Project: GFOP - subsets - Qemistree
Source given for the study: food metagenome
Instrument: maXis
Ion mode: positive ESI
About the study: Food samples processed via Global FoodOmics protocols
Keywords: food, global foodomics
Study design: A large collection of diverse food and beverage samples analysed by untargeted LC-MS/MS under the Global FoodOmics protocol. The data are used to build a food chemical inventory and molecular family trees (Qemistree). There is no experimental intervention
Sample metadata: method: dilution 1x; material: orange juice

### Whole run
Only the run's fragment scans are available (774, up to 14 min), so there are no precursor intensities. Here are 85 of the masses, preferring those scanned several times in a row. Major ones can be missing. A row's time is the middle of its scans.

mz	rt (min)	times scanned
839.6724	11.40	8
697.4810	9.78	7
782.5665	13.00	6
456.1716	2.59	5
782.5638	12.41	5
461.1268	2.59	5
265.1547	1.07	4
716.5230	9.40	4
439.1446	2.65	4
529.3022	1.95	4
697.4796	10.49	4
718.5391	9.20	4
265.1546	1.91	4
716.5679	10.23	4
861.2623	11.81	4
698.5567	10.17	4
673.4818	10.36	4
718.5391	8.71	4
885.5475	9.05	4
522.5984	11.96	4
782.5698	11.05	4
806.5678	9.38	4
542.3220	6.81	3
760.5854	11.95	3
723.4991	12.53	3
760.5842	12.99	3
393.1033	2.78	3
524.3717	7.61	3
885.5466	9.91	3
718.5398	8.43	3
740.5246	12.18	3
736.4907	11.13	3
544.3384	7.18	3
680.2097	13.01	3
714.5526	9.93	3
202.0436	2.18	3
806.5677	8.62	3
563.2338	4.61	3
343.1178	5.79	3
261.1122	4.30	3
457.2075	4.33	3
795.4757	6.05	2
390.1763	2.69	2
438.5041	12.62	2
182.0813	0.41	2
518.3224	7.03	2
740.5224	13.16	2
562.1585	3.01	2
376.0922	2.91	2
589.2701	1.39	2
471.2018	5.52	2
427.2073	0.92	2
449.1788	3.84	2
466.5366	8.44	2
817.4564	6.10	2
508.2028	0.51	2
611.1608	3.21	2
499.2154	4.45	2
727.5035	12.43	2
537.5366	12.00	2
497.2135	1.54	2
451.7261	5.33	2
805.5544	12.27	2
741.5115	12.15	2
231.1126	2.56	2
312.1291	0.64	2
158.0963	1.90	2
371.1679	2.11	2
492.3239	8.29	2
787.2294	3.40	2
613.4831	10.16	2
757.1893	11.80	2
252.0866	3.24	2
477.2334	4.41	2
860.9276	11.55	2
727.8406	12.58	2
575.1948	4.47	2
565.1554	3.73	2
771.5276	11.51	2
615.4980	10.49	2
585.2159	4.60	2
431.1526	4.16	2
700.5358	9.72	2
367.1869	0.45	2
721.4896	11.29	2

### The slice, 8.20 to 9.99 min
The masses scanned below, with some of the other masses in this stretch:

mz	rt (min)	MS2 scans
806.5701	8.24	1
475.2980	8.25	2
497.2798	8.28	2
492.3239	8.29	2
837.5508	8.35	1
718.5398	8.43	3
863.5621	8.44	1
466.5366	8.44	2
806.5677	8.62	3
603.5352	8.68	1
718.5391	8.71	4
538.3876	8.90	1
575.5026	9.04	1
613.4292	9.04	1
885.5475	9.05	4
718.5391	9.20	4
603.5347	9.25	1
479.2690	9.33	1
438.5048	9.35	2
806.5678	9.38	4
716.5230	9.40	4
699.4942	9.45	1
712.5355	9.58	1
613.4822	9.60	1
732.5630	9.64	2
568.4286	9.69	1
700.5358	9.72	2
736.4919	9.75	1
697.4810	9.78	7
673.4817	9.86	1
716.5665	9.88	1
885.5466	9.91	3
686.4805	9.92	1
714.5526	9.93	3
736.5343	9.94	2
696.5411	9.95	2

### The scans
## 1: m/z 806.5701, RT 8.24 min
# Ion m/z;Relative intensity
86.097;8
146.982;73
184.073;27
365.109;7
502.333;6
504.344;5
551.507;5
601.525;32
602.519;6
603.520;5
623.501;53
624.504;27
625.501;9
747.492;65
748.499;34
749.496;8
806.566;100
Ion formula probably C44H82NNaO8P+. Likely class: Glycerophospholipids.
Fragment ions:
  806.566 C44H82NNaO8P+ (precursor)
  748.499 C41H74NaO8P+•
  747.492 C41H73NaO8P+
  146.982 C2H5NaO4P+
  86.097 C5H12N+

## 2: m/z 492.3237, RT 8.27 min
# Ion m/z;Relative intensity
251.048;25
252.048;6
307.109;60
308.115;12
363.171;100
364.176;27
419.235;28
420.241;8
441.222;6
[M+NH4]+ of C28H43O4P; best candidate, uncertain: bis(2,4-ditert-butylphenyl) hydrogen phosphate, CC(C)(C)c1ccc(OP(=O)(O)Oc2ccc(C(C)(C)C)cc2C(C)(C)C)c(C(C)(C)C)c1. Likely class: Organic phosphoric acids and derivatives.
Candidates for C28H43O4P [M+NH4]+, with the chance of each:
  bis(2,4-ditert-butylphenyl) hydrogen phosphate, CC(C)(C)c1ccc(OP(=O)(O)Oc2ccc(C(C)(C)C)cc2C(C)(C)C)c(C(C)(C)C)c1 0.64
  bis(2,6-ditert-butylphenyl) hydrogen phosphate, CC(C)(C)c1cccc(C(C)(C)C)c1OP(=O)(O)Oc1c(C(C)(C)C)cccc1C(C)(C)C 0.04
  bis(3,5-ditert-butylphenyl) hydrogen phosphate, CC(C)(C)c1cc(OP(=O)(O)Oc2cc(C(C)(C)C)cc(C(C)(C)C)c2)cc(C(C)(C)C)c1 0.03
  something else 0.29
Fragment ions:
  419.235 C24H36O4P+
  363.171 C20H28O4P+
  307.109 C16H20O4P+

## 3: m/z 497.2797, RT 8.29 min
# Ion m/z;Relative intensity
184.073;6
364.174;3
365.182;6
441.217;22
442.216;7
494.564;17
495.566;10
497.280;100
Appears at about the same time as scan 2, and together they fit one molecule, C28H43O4P, as [M+NH4]+ there and [M+Na]+ here. So this ion is probably C28H43NaO4P+.

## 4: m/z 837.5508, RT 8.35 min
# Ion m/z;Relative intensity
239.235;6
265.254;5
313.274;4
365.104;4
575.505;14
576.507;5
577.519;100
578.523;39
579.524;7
Ion formula probably C46H79NO10P+. The selected precursor is its M+1 isotope peak.

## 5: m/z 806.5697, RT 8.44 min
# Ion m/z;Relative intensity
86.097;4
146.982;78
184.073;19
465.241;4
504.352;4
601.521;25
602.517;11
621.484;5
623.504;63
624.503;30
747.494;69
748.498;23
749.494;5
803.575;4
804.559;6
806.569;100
Ion formula probably C44H82NNaO8P+. Likely class: Glycerophospholipids.
Fragment ions:
  806.569 C44H82NNaO8P+ (precursor)
  747.494 C41H73NaO8P+
  601.521 C39H69O4+
  146.982 C2H5NaO4P+
  86.097 C5H12N+

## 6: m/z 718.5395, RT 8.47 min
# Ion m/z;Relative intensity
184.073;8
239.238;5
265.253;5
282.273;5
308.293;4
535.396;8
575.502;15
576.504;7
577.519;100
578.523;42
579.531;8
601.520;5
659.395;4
Ion formula C39H77NO8P+; adduct and structure open. Likely class: Glycerophospholipids. This scan alone may not settle the call.
Fragment ions:
  577.519 C37H69O4+
  575.502 C37H67O4+
  265.253 C18H33O+
  239.238 C16H31O+
  184.073 C5H15NO4P+

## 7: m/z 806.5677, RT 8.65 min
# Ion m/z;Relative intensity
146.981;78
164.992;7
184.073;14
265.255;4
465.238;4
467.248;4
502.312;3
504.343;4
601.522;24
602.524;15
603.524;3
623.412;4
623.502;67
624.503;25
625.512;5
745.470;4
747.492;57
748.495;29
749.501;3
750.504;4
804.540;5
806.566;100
Ion formula probably C44H82NNaO8P+. Likely class: Glycerophospholipids.
Fragment ions:
  806.566 C44H82NNaO8P+ (precursor)
  750.504 C40H74NNaO8P+
  747.492 C41H73NaO8P+
  601.522 C42H67NO+•
  504.343 C24H52NNaO6P+
  465.238 C23H39NaO6P+
  164.992 C2H7NaO5P+
  146.981 C2H5NaO4P+

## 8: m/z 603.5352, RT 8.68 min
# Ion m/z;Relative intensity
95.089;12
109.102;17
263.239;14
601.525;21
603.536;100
Ion formula probably C39H71O4+.

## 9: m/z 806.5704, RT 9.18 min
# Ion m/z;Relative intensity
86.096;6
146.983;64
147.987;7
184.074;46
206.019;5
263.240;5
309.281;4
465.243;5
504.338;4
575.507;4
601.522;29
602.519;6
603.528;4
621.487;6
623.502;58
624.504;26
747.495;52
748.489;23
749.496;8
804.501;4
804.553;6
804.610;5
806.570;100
Ion formula C44H82NNaO8P+; adduct and structure open. Likely class: Glycerophospholipids.
Fragment ions:
  806.570 C44H82NNaO8P+ (precursor)
  749.496 C40H73NNaO8P+•
  748.489 C40H72NNaO8P+
  747.495 C41H73NaO8P+
  601.522 C42H67NO+•
  206.019 C4H10NNaO5P+
  86.096 C5H12N+

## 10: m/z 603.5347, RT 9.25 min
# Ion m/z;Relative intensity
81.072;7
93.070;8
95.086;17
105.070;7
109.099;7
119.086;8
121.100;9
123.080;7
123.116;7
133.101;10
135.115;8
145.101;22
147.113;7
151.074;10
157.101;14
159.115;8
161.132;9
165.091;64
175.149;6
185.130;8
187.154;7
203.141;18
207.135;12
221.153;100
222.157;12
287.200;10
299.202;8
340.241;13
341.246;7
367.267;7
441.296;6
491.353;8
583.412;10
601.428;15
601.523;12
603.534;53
Small ions: 161.132 C12H17+, 157.101 C12H13+, 147.113 C6H15N2O2+, 145.101 C11H13+, 133.101 C10H13+, 123.080 C8H11O+, 119.086 C9H11+, 105.070 C8H9+, 95.086 C7H11+, 93.070 C7H9+.

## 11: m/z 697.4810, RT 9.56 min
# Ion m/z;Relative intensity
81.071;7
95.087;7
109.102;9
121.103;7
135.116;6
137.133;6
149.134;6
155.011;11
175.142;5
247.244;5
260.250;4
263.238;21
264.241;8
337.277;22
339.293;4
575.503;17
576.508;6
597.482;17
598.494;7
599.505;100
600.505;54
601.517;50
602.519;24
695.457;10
A weak lead: PA 36:4, C39H69O8P, [M+H]+. This scan alone may not settle the call.
Fragment ions:
  601.517 C39H69O4+
  599.505 C39H67O4+
  575.503 C37H67O4+
  155.011 C3H8O5P+
  137.133 C10H17+
  135.116 C10H15+
  109.102 C8H13+

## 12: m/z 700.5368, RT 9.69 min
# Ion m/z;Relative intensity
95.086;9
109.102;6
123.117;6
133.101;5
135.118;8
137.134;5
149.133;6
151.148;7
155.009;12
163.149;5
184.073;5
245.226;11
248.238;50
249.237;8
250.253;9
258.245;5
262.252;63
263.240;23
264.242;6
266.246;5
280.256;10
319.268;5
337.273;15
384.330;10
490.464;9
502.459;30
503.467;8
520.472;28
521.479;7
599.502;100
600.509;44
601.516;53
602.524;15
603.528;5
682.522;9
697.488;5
Ion formula probably C39H74NO9+.

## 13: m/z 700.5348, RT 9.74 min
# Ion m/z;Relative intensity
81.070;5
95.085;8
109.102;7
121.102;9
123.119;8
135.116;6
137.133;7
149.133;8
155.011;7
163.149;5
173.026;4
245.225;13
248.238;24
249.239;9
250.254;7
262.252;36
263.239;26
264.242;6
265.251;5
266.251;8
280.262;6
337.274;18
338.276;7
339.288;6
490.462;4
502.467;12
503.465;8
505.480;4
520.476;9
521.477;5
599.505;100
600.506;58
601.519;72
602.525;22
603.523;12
Ion formula C39H74NO9+; adduct and structure open. This scan alone may not settle the call.

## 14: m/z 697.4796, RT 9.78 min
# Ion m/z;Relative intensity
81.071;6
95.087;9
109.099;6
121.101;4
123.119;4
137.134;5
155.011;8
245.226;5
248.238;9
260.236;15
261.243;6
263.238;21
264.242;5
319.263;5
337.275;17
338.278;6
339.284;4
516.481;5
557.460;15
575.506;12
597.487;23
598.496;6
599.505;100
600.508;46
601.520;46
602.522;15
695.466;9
A weak lead: PA 36:4, C39H69O8P, [M+H]+.
Fragment ions:
  601.520 C39H69O4+
  599.505 C39H67O4+
  597.487 C39H65O4+
  319.263 C21H35O2+
  263.238 C18H31O+
  261.243 C15H33O3+
  245.226 C18H29+
  155.011 C3H8O5P+
  121.101 C9H13+
  95.087 C7H11+

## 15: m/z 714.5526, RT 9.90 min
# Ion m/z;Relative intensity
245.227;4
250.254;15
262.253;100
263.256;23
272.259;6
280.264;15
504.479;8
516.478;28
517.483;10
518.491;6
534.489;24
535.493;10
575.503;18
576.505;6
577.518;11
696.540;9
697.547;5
A weak lead: HexCer 34:2;O3, C40H75NO9, [M+H]+.
Fragment ions:
  696.540 C40H74NO8+
  577.518 C37H69O4+
  575.503 C37H67O4+
  534.489 C34H64NO3+
  516.478 C34H62NO2+
  504.479 C33H62NO2+
  280.264 C18H34NO+
  272.259 C16H34NO2+
  262.253 C18H32N+
  250.254 C17H32N+
  245.227 C18H29+

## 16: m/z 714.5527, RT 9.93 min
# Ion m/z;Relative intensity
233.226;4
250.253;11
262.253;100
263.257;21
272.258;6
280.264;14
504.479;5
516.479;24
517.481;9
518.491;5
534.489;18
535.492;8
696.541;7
A weak lead: HexCer 34:2;O3, C40H75NO9, [M+H]+.
Fragment ions:
  696.541 C40H74NO8+
  534.489 C34H64NO3+
  518.491 C34H64NO2+
  516.479 C34H62NO2+
  504.479 C33H62NO2+
  280.264 C18H34NO+
  272.258 C16H34NO2+
  262.253 C18H32N+
  250.253 C17H32N+
  233.226 C17H29+

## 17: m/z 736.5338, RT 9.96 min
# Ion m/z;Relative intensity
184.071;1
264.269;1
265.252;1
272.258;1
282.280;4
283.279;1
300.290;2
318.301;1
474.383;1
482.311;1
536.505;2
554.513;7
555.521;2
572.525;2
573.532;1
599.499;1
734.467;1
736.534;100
Elutes with scan 15, and the two masses fit one molecule, C40H75NO9, as [M+H]+ there and [M+Na]+ here. A weak lead: HexCer 34:2;O3, C40H75NO9, [M+Na]+. This ion alone may not settle the call.
Fragment ions:
  736.534 C40H75NNaO9+ (precursor)
  599.499 C37H68NaO4+
  572.525 C34H70NO5+
  554.513 C34H68NO4+
  536.505 C34H66NO3+
  482.311 C26H44NO7+
  318.301 C18H40NO3+
  300.290 C18H38NO2+
  282.280 C18H36NO+
  272.258 C16H34NO2+
  265.252 C18H33O+
  264.269 C18H34N+

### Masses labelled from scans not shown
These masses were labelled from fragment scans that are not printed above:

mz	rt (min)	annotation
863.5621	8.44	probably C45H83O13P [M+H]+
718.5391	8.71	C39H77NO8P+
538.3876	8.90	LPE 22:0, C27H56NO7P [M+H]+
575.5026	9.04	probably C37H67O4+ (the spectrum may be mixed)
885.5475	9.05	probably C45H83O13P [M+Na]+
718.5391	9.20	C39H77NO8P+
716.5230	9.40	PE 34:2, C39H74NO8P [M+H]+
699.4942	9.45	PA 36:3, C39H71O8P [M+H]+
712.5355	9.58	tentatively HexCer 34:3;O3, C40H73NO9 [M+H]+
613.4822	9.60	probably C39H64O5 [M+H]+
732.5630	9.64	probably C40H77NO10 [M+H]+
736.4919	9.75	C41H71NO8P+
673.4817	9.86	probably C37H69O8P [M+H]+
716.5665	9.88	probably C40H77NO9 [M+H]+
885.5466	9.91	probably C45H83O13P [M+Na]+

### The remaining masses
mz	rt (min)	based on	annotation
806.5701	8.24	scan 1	tentatively C44H82NNaO8P+
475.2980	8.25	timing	probably [M+H]+ of the molecule that gives 492.3239 (C28H43O4P), usually a lab contaminant
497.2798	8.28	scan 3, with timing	probably [M+Na]+ of the molecule that gives 492.3239 (C28H43O4P), usually a lab contaminant
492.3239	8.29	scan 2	tentatively bis(2,4-ditert-butylphenyl) hydrogen phosphate, C28H43O4P [M+NH4]+, usually a lab contaminant
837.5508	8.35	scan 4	perhaps an isotope peak of C46H79NO10P+
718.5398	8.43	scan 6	probably C39H77NO8P+
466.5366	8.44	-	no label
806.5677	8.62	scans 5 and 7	tentatively C44H82NNaO8P+
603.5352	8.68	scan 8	tentatively C39H71O4+
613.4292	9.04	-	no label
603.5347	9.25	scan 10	no label
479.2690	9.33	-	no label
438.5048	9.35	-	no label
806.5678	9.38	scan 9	C44H82NNaO8P+
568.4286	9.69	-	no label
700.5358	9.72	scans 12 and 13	tentatively C39H74NO9+
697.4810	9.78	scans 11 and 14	tentatively PA 36:4, C39H69O8P [M+H]+
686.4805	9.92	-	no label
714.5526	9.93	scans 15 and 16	tentatively HexCer 34:2;O3, C40H75NO9 [M+H]+
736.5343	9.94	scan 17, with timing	probably [M+Na]+ of the molecule that gives 714.5526 (tentatively HexCer 34:2;O3)
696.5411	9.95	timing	probably [M+H-H2O]+ of the molecule that gives 714.5526 (tentatively HexCer 34:2;O3)

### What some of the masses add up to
- At 8.29 min, 3 masses probably come from one molecule, tentatively bis(2,4-ditert-butylphenyl) hydrogen phosphate (C28H43O4P), usually a lab contaminant: 492.3239 [M+NH4]+, 475.2980 [M+H]+ and 497.2798 [M+Na]+.
- At 9.93 min, 3 masses probably come from one molecule, tentatively HexCer 34:2;O3 (C40H75NO9): 714.5526 [M+H]+, 736.5343 [M+Na]+ and 696.5411 [M+H-H2O]+.